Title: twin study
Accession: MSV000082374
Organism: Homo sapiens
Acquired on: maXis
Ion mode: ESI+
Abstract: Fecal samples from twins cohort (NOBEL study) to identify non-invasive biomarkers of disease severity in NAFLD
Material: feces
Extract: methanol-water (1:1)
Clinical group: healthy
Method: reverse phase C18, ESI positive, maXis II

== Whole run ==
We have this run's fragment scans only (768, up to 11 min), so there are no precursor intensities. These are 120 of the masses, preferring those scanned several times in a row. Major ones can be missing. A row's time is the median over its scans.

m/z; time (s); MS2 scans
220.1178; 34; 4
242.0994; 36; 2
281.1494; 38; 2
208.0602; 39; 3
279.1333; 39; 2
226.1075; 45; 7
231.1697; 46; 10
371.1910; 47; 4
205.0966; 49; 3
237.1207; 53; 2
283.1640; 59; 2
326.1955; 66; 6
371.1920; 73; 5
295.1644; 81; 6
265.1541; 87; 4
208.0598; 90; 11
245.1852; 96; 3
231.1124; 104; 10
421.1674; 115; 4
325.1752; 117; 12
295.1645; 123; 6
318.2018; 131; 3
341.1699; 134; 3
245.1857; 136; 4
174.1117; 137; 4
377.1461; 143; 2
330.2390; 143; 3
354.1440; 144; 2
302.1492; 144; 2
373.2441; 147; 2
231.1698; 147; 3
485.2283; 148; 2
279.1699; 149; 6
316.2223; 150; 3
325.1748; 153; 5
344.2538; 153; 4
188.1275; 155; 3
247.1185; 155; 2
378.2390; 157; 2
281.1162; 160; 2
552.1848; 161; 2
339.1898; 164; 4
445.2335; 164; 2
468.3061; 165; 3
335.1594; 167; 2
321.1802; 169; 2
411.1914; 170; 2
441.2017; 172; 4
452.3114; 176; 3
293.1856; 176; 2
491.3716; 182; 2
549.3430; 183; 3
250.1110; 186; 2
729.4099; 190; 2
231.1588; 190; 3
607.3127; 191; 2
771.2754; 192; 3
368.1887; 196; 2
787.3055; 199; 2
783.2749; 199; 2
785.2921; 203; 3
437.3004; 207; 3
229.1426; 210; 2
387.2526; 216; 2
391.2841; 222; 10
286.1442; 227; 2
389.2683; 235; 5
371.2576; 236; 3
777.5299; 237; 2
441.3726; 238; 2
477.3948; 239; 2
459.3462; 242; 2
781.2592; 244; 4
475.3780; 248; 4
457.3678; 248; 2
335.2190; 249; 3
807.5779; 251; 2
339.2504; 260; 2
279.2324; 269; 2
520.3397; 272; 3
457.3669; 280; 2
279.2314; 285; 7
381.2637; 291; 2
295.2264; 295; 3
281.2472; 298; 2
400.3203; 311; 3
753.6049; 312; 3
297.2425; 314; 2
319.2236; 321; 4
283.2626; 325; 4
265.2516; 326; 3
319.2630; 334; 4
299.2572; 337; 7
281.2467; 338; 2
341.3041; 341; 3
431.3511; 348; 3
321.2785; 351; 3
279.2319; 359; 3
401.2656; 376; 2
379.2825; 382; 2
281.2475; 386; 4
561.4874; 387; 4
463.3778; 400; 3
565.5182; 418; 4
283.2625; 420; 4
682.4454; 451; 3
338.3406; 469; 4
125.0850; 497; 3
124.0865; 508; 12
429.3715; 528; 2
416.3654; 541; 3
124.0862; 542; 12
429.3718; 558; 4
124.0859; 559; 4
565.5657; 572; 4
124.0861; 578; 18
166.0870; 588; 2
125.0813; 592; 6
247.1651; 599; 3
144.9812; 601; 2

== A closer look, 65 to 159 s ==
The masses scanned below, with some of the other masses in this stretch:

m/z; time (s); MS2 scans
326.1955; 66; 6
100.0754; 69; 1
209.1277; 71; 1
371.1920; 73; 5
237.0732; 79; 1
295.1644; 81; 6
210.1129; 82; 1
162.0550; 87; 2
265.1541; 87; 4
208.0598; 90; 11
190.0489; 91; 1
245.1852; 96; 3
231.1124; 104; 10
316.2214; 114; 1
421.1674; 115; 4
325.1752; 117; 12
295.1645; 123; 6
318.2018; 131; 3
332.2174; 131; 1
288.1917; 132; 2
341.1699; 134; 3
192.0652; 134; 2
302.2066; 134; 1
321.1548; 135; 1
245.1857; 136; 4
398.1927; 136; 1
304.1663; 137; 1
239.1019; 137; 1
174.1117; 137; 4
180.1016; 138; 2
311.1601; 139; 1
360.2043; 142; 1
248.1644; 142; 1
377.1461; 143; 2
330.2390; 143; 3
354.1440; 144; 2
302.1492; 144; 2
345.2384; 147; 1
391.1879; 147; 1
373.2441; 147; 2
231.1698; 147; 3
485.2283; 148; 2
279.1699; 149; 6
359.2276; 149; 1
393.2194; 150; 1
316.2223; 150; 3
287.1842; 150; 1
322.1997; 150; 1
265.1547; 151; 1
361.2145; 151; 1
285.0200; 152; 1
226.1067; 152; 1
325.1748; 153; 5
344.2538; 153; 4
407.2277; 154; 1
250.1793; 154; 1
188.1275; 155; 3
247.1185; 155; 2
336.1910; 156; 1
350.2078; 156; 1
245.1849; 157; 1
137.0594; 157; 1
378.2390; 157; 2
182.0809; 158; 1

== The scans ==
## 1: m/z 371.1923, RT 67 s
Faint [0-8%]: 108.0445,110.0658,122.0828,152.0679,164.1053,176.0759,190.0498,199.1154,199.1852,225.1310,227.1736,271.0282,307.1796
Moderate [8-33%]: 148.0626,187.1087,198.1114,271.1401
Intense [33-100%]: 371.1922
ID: Tentative composition C16H27N4O6+. Another ion of the same compound would help confirm this.
Annotated peaks:
- 371.1922 C16H27N4O6+ precursor
- 271.1401 C11H19N4O4+
- 227.1736 C12H23N2O2+
- 198.1114 C10H16NO3+
- 190.0498 C10H8NO3+
- 187.1087 C11H13N3+•
- 148.0626 C8H8N2O+•
- 122.0828 C7H10N2+•
- 108.0445 C6H6NO+

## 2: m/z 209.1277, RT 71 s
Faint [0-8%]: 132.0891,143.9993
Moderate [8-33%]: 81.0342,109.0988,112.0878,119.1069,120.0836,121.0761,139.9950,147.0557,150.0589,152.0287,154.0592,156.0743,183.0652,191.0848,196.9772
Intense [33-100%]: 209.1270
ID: Tentative composition C11H17N2O2+. A better scan would help confirm this.

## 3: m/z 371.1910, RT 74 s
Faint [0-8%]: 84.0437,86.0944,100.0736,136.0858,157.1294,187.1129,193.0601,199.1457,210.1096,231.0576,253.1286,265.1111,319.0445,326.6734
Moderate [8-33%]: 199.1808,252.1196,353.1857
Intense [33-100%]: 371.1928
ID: Low-mass fragments fit 136.0858 C7H10N3+, 84.0437 C4H6NO+.

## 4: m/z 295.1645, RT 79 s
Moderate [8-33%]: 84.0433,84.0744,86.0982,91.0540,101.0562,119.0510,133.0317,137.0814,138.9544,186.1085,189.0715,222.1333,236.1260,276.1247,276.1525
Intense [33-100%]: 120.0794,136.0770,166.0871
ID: The ion is C15H23N2O4+.

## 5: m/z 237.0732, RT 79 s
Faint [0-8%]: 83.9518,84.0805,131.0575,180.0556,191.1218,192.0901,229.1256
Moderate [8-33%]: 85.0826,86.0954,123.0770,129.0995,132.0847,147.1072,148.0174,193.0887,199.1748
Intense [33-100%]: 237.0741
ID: Low-mass fragments fit 86.0954 C5H12N+, 84.0805 C5H10N+.

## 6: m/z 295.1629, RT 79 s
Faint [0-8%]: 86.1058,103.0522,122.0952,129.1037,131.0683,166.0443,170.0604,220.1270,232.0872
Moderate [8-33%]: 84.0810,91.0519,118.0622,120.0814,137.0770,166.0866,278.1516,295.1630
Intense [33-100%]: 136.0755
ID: Likely H-Tyr-Leu-OH, CC(C)CC(NC(=O)C(N)Cc1ccc(O)cc1)C(=O)O or a close isomer (C15H22N2O4, [M+H]+). Likely class: Carboxylic acids and derivatives.
Annotated peaks:
- 295.1630 C15H23N2O4+ precursor
- 166.0866 C9H12NO2+
- 136.0755 C8H10NO+
- 122.0952 C8H12N+
- 120.0814 C8H10N+
- 84.0810 C5H10N+
Chance of each structure for C15H22N2O4 [M+H]+:
- H-Tyr-Leu-OH, CC(C)CC(NC(=O)C(N)Cc1ccc(O)cc1)C(=O)O (0.23)
- H-Tyr-Ile-OH, CCC(C)C(NC(=O)C(N)Cc1ccc(O)cc1)C(=O)O (0.03)
- other (0.74)

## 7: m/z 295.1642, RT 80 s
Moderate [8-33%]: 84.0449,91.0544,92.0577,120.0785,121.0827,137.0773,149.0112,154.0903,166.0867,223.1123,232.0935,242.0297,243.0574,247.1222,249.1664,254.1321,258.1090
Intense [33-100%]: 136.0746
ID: Tentatively H-Tyr-Leu-OH, CC(C)CC(NC(=O)C(N)Cc1ccc(O)cc1)C(=O)O or a related isomer (C15H22N2O4, [M+H]+). Likely class: Carboxylic acids and derivatives.
Annotated peaks:
- 166.0867 C9H12NO2+
- 136.0746 C8H10NO+
- 91.0544 C7H7+
- 84.0449 C4H6NO+

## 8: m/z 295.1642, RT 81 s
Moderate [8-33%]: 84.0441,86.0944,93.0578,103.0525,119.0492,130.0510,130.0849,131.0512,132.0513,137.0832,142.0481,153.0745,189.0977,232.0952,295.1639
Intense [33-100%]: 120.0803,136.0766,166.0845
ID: The ion is C15H23N2O4+. A better scan would help confirm this.

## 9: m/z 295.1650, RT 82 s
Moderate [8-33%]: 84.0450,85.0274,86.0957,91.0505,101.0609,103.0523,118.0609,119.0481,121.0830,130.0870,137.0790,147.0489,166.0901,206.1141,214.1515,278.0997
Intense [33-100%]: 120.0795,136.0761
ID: Tentatively H-Tyr-Leu-OH, CC(C)CC(NC(=O)C(N)Cc1ccc(O)cc1)C(=O)O or a related isomer (C15H22N2O4, [M+H]+). Likely class: Carboxylic acids and derivatives.
Annotated peaks:
- 136.0761 C8H10NO+
- 130.0870 C6H12NO2+
- 120.0795 C8H10N+
- 119.0481 C8H7O+
- 91.0505 C2H7N2O2+
- 86.0957 C5H12N+
- 85.0274 C4H5O2+
- 84.0450 C4H6NO+
Chance of each structure for C15H22N2O4 [M+H]+:
- H-Tyr-Leu-OH, CC(C)CC(NC(=O)C(N)Cc1ccc(O)cc1)C(=O)O (0.14)
- H-Tyr-Ile-OH, CCC(C)C(NC(=O)C(N)Cc1ccc(O)cc1)C(=O)O (0.05)
- H-Leu-Tyr-OH, CC(C)CC(N)C(=O)NC(Cc1ccc(O)cc1)C(=O)O (0.04)
- CCCCC(NC(=O)C(N)Cc1ccc(O)cc1)C(=O)O (0.03)
- other (0.74)

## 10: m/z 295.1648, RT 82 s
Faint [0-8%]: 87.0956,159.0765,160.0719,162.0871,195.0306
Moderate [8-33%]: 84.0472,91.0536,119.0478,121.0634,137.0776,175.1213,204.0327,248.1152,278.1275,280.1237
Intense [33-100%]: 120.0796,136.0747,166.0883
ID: Likely formula C15H22N2O4 ([M+H]+, ion C15H23N2O4+). Likely class: Carboxylic acids and derivatives.
Annotated peaks:
- 175.1213 C11H15N2+
- 159.0765 C6H11N2O3+
- 136.0747 C8H10NO+
- 121.0634 C8H9O+
- 120.0796 C8H10N+
- 119.0478 C8H7O+
- 91.0536 C7H7+
Chance of each structure for C15H22N2O4 [M+H]+:
- H-Tyr-Ile-OH, CCC(C)C(NC(=O)C(N)Cc1ccc(O)cc1)C(=O)O (0.14)
- H-Tyr-Leu-OH, CC(C)CC(NC(=O)C(N)Cc1ccc(O)cc1)C(=O)O (0.13)
- other (0.73)

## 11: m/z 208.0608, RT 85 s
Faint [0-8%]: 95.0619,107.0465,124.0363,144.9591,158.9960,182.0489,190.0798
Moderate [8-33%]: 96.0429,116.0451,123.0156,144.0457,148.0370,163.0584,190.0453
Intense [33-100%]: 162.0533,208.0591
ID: Likely formula C10H9NO4 ([M+H]+, ion C10H10NO4+). A better scan would help confirm this.
Annotated peaks:
- 208.0591 C10H10NO4+ precursor
- 162.0533 C9H8NO2+ loss of CH2O2

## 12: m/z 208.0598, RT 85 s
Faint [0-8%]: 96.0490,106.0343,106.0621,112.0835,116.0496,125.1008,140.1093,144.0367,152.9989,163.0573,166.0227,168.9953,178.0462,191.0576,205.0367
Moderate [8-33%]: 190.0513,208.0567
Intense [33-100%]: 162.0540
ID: Likely formula C10H9NO4 ([M+H]+, ion C10H10NO4+). A better scan would help confirm this.
Annotated peaks:
- 162.0540 C9H8NO2+ loss of CH2O2

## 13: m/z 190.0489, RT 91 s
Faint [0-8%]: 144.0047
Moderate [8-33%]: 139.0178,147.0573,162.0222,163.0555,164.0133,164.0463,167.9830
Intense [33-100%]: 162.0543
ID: Comes out with scan 11, and the two masses fit one molecule, C10H9NO4, as [M+H]+ there and [M+H-H2O]+ here. The ion is then C10H8NO3+.
Annotated peaks:
- 162.0543 C9H8NO2+ loss of CO
Chance of each structure for C10H7NO3 [M+H]+:
- Kynurenic acid, O=C(O)c1cc(=O)c2ccccc2[nH]1 (0.49)
- (8-hydroxyquinolin-2-yl) formate, O=COc1ccc2cccc(O)c2n1 (0.06)
- 8-hydroxy-2-methylquinoline-5,6-dione, Cc1ccc2c(n1)C(O)=CC(=O)C2=O (0.05)
- other (0.40)

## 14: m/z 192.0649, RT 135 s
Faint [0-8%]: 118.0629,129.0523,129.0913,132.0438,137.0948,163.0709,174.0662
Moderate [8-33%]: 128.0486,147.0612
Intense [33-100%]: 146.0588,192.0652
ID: Likely formula C10H9NO3 ([M+H]+, ion C10H10NO3+).
Annotated peaks:
- 192.0652 C10H10NO3+ precursor
- 146.0588 C9H8NO+ loss of CH2O2
- 128.0486 C9H6N+ loss of CH2O2 + H2O
Chance of each structure for C10H9NO3 [M+H]+:
- (2-oxo-2,3-dihydro-1H-indol-3-yl)acetic acid, O=C(O)CC1C(O)=Nc2ccccc21 (0.22)
- 3-oxo-2,4-dihydro-1H-quinoline-2-carboxylic acid, O=C(O)C1Nc2ccccc2CC1=O (0.06)
- 2-oxo-1,2,3,4-tetrahydroquinoline-4-carboxylic acid, O=C(O)C1CC(O)=Nc2ccccc21 (0.03)
- 5-hydroxyindole-3-acetic acid, O=C(O)Cc1c[nH]c2ccc(O)cc12 (0.03)
- other (0.66)

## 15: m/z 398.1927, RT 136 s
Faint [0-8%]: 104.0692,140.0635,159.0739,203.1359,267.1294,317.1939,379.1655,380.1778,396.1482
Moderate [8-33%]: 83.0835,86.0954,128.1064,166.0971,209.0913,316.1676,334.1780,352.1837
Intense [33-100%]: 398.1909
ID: Neutral losses: CH2O2 + H2O to 334.1780. Low-mass fragments fit 104.0692 C4H10NO2+, 86.0954 C5H12N+.

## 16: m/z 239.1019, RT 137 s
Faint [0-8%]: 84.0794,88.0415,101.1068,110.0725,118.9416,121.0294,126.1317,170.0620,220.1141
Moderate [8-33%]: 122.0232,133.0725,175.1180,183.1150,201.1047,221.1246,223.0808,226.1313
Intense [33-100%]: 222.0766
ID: The ion is C11H15N2O4+.
Annotated peaks:
- 222.0766 C11H12NO4+ loss of NH3
- 122.0232 C6H4NO2+
- 84.0794 C5H10N+

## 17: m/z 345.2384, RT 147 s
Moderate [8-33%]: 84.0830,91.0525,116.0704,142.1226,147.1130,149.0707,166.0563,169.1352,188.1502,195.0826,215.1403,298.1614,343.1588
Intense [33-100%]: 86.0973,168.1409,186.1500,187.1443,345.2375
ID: Low-mass fragments fit 142.1226 C8H16NO+, 116.0704 C5H10NO2+, 86.0973 C5H12N+.

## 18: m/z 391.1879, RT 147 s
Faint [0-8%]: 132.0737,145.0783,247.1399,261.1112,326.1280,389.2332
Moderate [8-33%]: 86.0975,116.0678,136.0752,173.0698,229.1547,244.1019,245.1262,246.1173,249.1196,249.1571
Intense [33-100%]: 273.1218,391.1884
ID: No confident match or formula.

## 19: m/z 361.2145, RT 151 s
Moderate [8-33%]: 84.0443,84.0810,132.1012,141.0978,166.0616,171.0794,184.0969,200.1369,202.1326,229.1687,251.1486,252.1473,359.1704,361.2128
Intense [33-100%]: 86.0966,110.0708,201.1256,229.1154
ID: Low-mass fragments fit 86.0966 C5H12N+, 84.0810 C5H10N+, 84.0443 C4H6NO+.

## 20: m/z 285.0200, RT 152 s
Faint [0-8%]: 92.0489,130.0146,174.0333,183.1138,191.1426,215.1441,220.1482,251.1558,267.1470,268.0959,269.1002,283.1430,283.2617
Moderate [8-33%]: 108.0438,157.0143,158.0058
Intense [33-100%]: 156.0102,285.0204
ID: C10H9ClN4O2S, [M+H]+: Sulfachloropyridazine or an isomer (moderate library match). Nc1ccc(S(=O)(=O)Nc2ccc(Cl)nn2)cc1 The isomer Sulfaclozine (Nc1ccc(S(=O)(=O)Nc2cncc(Cl)n2)cc1) fits about as well. Compound class: Benzene and substituted derivatives.
Annotated peaks:
- 285.0204 C10H10ClN4O2S+ precursor
- 156.0102 C6H6NO2S+
- 108.0438 C6H6NO+
- 92.0489 C6H6N+

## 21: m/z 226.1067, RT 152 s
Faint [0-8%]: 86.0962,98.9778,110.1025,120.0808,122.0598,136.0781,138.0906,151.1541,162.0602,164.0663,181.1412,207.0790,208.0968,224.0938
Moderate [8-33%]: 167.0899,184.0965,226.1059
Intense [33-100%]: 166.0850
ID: Likely formula C11H15NO4 ([M+H]+, ion C11H16NO4+).
Annotated peaks:
- 226.1059 C11H16NO4+ precursor
- 208.0968 C11H14NO3+ loss of H2O
- 184.0965 C9H14NO3+ loss of C2H2O
- 166.0850 C9H12NO2+ loss of C2H4O2
- 138.0906 C8H12NO+ loss of C3H4O3
- 86.0962 C5H12N+

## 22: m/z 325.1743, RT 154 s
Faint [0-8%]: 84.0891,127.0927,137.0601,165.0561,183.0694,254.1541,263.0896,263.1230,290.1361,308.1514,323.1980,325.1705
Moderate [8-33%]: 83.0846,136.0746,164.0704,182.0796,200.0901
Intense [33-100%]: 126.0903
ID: Tentative composition C16H25N2O5+.
Annotated peaks:
- 200.0901 C9H14NO4+
- 182.0796 C9H12NO3+
- 164.0704 C9H10NO2+
- 137.0601 C8H9O2+
- 136.0746 C8H10NO+
- 126.0903 C7H12NO+
- 83.0846 C6H11+

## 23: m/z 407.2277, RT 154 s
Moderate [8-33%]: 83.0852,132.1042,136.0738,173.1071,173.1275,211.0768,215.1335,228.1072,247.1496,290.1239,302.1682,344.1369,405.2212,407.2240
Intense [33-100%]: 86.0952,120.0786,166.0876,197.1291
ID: Tentative composition C20H31N4O5+.
Annotated peaks:
- 407.2240 C20H31N4O5+ precursor
- 302.1682 C13H24N3O5+
- 290.1239 C15H18N2O4+•
- 197.1291 C10H17N2O2+
- 173.1275 C8H17N2O2+
- 173.1071 C11H13N2+
- 136.0738 C6H8N4+•
- 86.0952 C5H12N+
- 83.0852 C6H11+

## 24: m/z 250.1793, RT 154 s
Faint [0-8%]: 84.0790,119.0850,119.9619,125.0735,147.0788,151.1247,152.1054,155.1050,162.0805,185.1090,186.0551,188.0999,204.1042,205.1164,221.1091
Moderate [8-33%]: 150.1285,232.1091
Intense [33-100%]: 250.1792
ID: Likely formula C15H23NO2 ([M+H]+, ion C15H24NO2+).

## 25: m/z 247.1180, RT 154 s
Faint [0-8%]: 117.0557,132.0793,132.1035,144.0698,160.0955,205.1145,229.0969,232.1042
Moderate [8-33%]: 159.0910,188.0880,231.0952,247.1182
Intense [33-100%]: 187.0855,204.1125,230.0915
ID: Likely formula C12H14N4O2 ([M+H]+, ion C12H15N4O2+).
Annotated peaks:
- 247.1182 C12H15N4O2+ precursor
- 230.0915 C12H12N3O2+ loss of NH3
- 204.1125 C11H14N3O+ loss of HNCO
- 187.0855 C11H11N2O+ loss of CH4N2O
- 159.0910 C10H11N2+ loss of C2H4N2O2

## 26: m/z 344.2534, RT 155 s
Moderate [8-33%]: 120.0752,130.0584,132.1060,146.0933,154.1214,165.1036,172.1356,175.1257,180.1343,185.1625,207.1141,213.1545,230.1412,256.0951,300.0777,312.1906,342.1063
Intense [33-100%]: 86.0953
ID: Tentative composition C17H34N3O4+. A better scan would help confirm this.

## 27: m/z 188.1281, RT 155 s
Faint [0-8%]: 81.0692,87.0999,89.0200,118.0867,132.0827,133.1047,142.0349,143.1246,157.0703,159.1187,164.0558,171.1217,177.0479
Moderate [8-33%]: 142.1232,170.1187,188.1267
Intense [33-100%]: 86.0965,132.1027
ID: Likely formula C9H17NO3 ([M+H]+, ion C9H18NO3+). Likely class: Carboxylic acids and derivatives. A better scan would help confirm this.
Annotated peaks:
- 188.1267 C9H18NO3+ precursor
- 142.1232 C8H16NO+ loss of CH2O2
- 118.0867 C5H12NO2+ loss of C4H6O
- 86.0965 C5H12N+

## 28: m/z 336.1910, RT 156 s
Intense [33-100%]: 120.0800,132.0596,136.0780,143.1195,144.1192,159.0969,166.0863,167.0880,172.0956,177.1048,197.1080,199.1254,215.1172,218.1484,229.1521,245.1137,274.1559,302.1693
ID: Tentative composition C17H26N3O4+. A better scan would help confirm this. Much of the strong signal is not assigned to this ion.

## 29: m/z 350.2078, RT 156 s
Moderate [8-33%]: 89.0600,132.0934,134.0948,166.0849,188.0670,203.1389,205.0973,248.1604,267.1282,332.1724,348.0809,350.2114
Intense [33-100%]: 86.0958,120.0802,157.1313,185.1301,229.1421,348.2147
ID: Tentatively Ala-Leu-Phe, CC(C)CC(NC(=O)C(C)N)C(=O)NC(Cc1ccccc1)C(=O)O or a related isomer (C18H27N3O4, [M+H]+). A better scan would help confirm this.
Annotated peaks:
- 332.1724 C18H24N2O4+•
- 248.1604 C10H22N3O4+
- 229.1421 C12H21O4+
- 205.0973 C11H13N2O2+
- 203.1389 C9H19N2O3+
- 188.0670 C6H10N3O4+
- 166.0849 C9H12NO2+
- 132.0934 C10H12+•
- 120.0802 C8H10N+
- 86.0958 C5H12N+
Chance of each structure for C18H27N3O4 [M+H]+:
- Ala-Leu-Phe, CC(C)CC(NC(=O)C(C)N)C(=O)NC(Cc1ccccc1)C(=O)O (0.36)
- Ala-Ile-Phe, CCC(C)C(NC(=O)C(C)N)C(=O)NC(Cc1ccccc1)C(=O)O (0.04)
- Ala-Phe-Leu, CC(C)CC(NC(=O)C(Cc1ccccc1)NC(=O)C(C)N)C(=O)O (0.03)
- other (0.57)

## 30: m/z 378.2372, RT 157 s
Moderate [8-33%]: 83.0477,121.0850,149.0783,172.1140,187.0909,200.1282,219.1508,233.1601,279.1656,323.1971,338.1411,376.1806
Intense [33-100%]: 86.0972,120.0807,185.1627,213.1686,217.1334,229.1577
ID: Likely formula C20H31N3O4 ([M+H]+, ion C20H32N3O4+).
Annotated peaks:
- 323.1971 C17H27N2O4+ loss of C3H5N
- 229.1577 C16H21O+
- 217.1334 C13H17N2O+
- 200.1282 C10H18NO3+
- 120.0807 C8H10N+
- 86.0972 C5H12N+
Chance of each structure for C20H31N3O4 [M+H]+:
- Val-Ile-Phe, CCC(C)C(NC(=O)C(N)C(C)C)C(=O)NC(Cc1ccccc1)C(=O)O (0.07)
- Leu-Val-Phe, CC(C)CC(N)C(=O)NC(C(=O)NC(Cc1ccccc1)C(=O)O)C(C)C (0.04)
- Ile-Val-Phe, CCC(C)C(N)C(=O)NC(C(=O)NC(Cc1ccccc1)C(=O)O)C(C)C (0.03)
- Leu-Phe-Val, CC(C)CC(N)C(=O)NC(Cc1ccccc1)C(=O)NC(C(=O)O)C(C)C (0.03)
- Val-Leu-Phe, CC(C)CC(NC(=O)C(N)C(C)C)C(=O)NC(Cc1ccccc1)C(=O)O (0.03)
- other (0.80)

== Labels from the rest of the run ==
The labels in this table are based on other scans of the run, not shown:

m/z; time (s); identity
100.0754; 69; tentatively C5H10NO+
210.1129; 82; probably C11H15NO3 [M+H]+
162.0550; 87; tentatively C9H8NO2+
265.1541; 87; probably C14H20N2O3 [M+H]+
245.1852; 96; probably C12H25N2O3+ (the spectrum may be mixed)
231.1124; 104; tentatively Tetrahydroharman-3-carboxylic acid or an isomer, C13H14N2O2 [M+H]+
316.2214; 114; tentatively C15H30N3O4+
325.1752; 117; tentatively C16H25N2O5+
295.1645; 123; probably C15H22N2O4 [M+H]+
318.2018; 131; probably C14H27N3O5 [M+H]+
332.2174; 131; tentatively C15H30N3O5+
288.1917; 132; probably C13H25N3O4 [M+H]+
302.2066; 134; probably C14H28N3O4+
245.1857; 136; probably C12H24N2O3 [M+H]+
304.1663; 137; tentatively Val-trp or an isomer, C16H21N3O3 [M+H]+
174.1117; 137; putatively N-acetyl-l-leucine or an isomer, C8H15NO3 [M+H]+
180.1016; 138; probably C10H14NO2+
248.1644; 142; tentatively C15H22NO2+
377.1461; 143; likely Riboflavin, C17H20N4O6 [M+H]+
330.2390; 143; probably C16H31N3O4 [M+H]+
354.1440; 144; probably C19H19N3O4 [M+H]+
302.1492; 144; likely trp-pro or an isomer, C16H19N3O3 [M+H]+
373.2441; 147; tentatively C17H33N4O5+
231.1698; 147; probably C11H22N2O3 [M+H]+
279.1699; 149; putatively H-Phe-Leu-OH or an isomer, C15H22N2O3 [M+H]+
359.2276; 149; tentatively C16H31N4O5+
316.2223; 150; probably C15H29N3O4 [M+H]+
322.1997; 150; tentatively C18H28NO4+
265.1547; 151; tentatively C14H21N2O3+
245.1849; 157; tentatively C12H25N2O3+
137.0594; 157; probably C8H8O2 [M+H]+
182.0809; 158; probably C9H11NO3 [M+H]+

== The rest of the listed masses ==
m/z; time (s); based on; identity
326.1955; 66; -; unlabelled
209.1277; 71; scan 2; tentatively C11H17N2O2+
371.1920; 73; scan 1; tentatively C16H27N4O6+
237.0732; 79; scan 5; unlabelled
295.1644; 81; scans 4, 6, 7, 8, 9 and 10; likely H-Tyr-Leu-OH or an isomer, C15H22N2O4 [M+H]+
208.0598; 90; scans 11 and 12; probably C10H9NO4 [M+H]+
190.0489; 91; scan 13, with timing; probably [M+H-H2O]+ of the molecule that gives 208.0598 (C10H9NO4)
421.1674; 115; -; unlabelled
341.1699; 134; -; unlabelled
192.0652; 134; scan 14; probably C10H9NO3 [M+H]+
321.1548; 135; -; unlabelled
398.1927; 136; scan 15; unlabelled
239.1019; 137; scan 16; C11H15N2O4+
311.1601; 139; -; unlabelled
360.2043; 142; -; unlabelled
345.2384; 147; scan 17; unlabelled
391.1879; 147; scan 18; unlabelled
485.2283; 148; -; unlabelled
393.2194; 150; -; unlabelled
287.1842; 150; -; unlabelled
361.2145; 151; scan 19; unlabelled
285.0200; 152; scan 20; tentatively Sulfachloropyridazine or an isomer, C10H9ClN4O2S [M+H]+, often an added standard
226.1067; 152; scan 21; probably C11H15NO4 [M+H]+
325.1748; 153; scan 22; tentatively C16H25N2O5+
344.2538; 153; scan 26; tentatively C17H34N3O4+
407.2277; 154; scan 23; tentatively C20H31N4O5+
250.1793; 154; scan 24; probably C15H23NO2 [M+H]+
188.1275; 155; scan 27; probably C9H17NO3 [M+H]+
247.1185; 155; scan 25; probably C12H14N4O2 [M+H]+
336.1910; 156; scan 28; tentatively C17H26N3O4+ (the spectrum may be mixed)
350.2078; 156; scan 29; tentatively Ala-Leu-Phe or an isomer, C18H27N3O4 [M+H]+
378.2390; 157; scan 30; probably C20H31N3O4 [M+H]+

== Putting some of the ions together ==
- At 90 s, 2 masses probably come from one molecule, C10H9NO4: 208.0598 [M+H]+ and 190.0489 [M+H-H2O]+.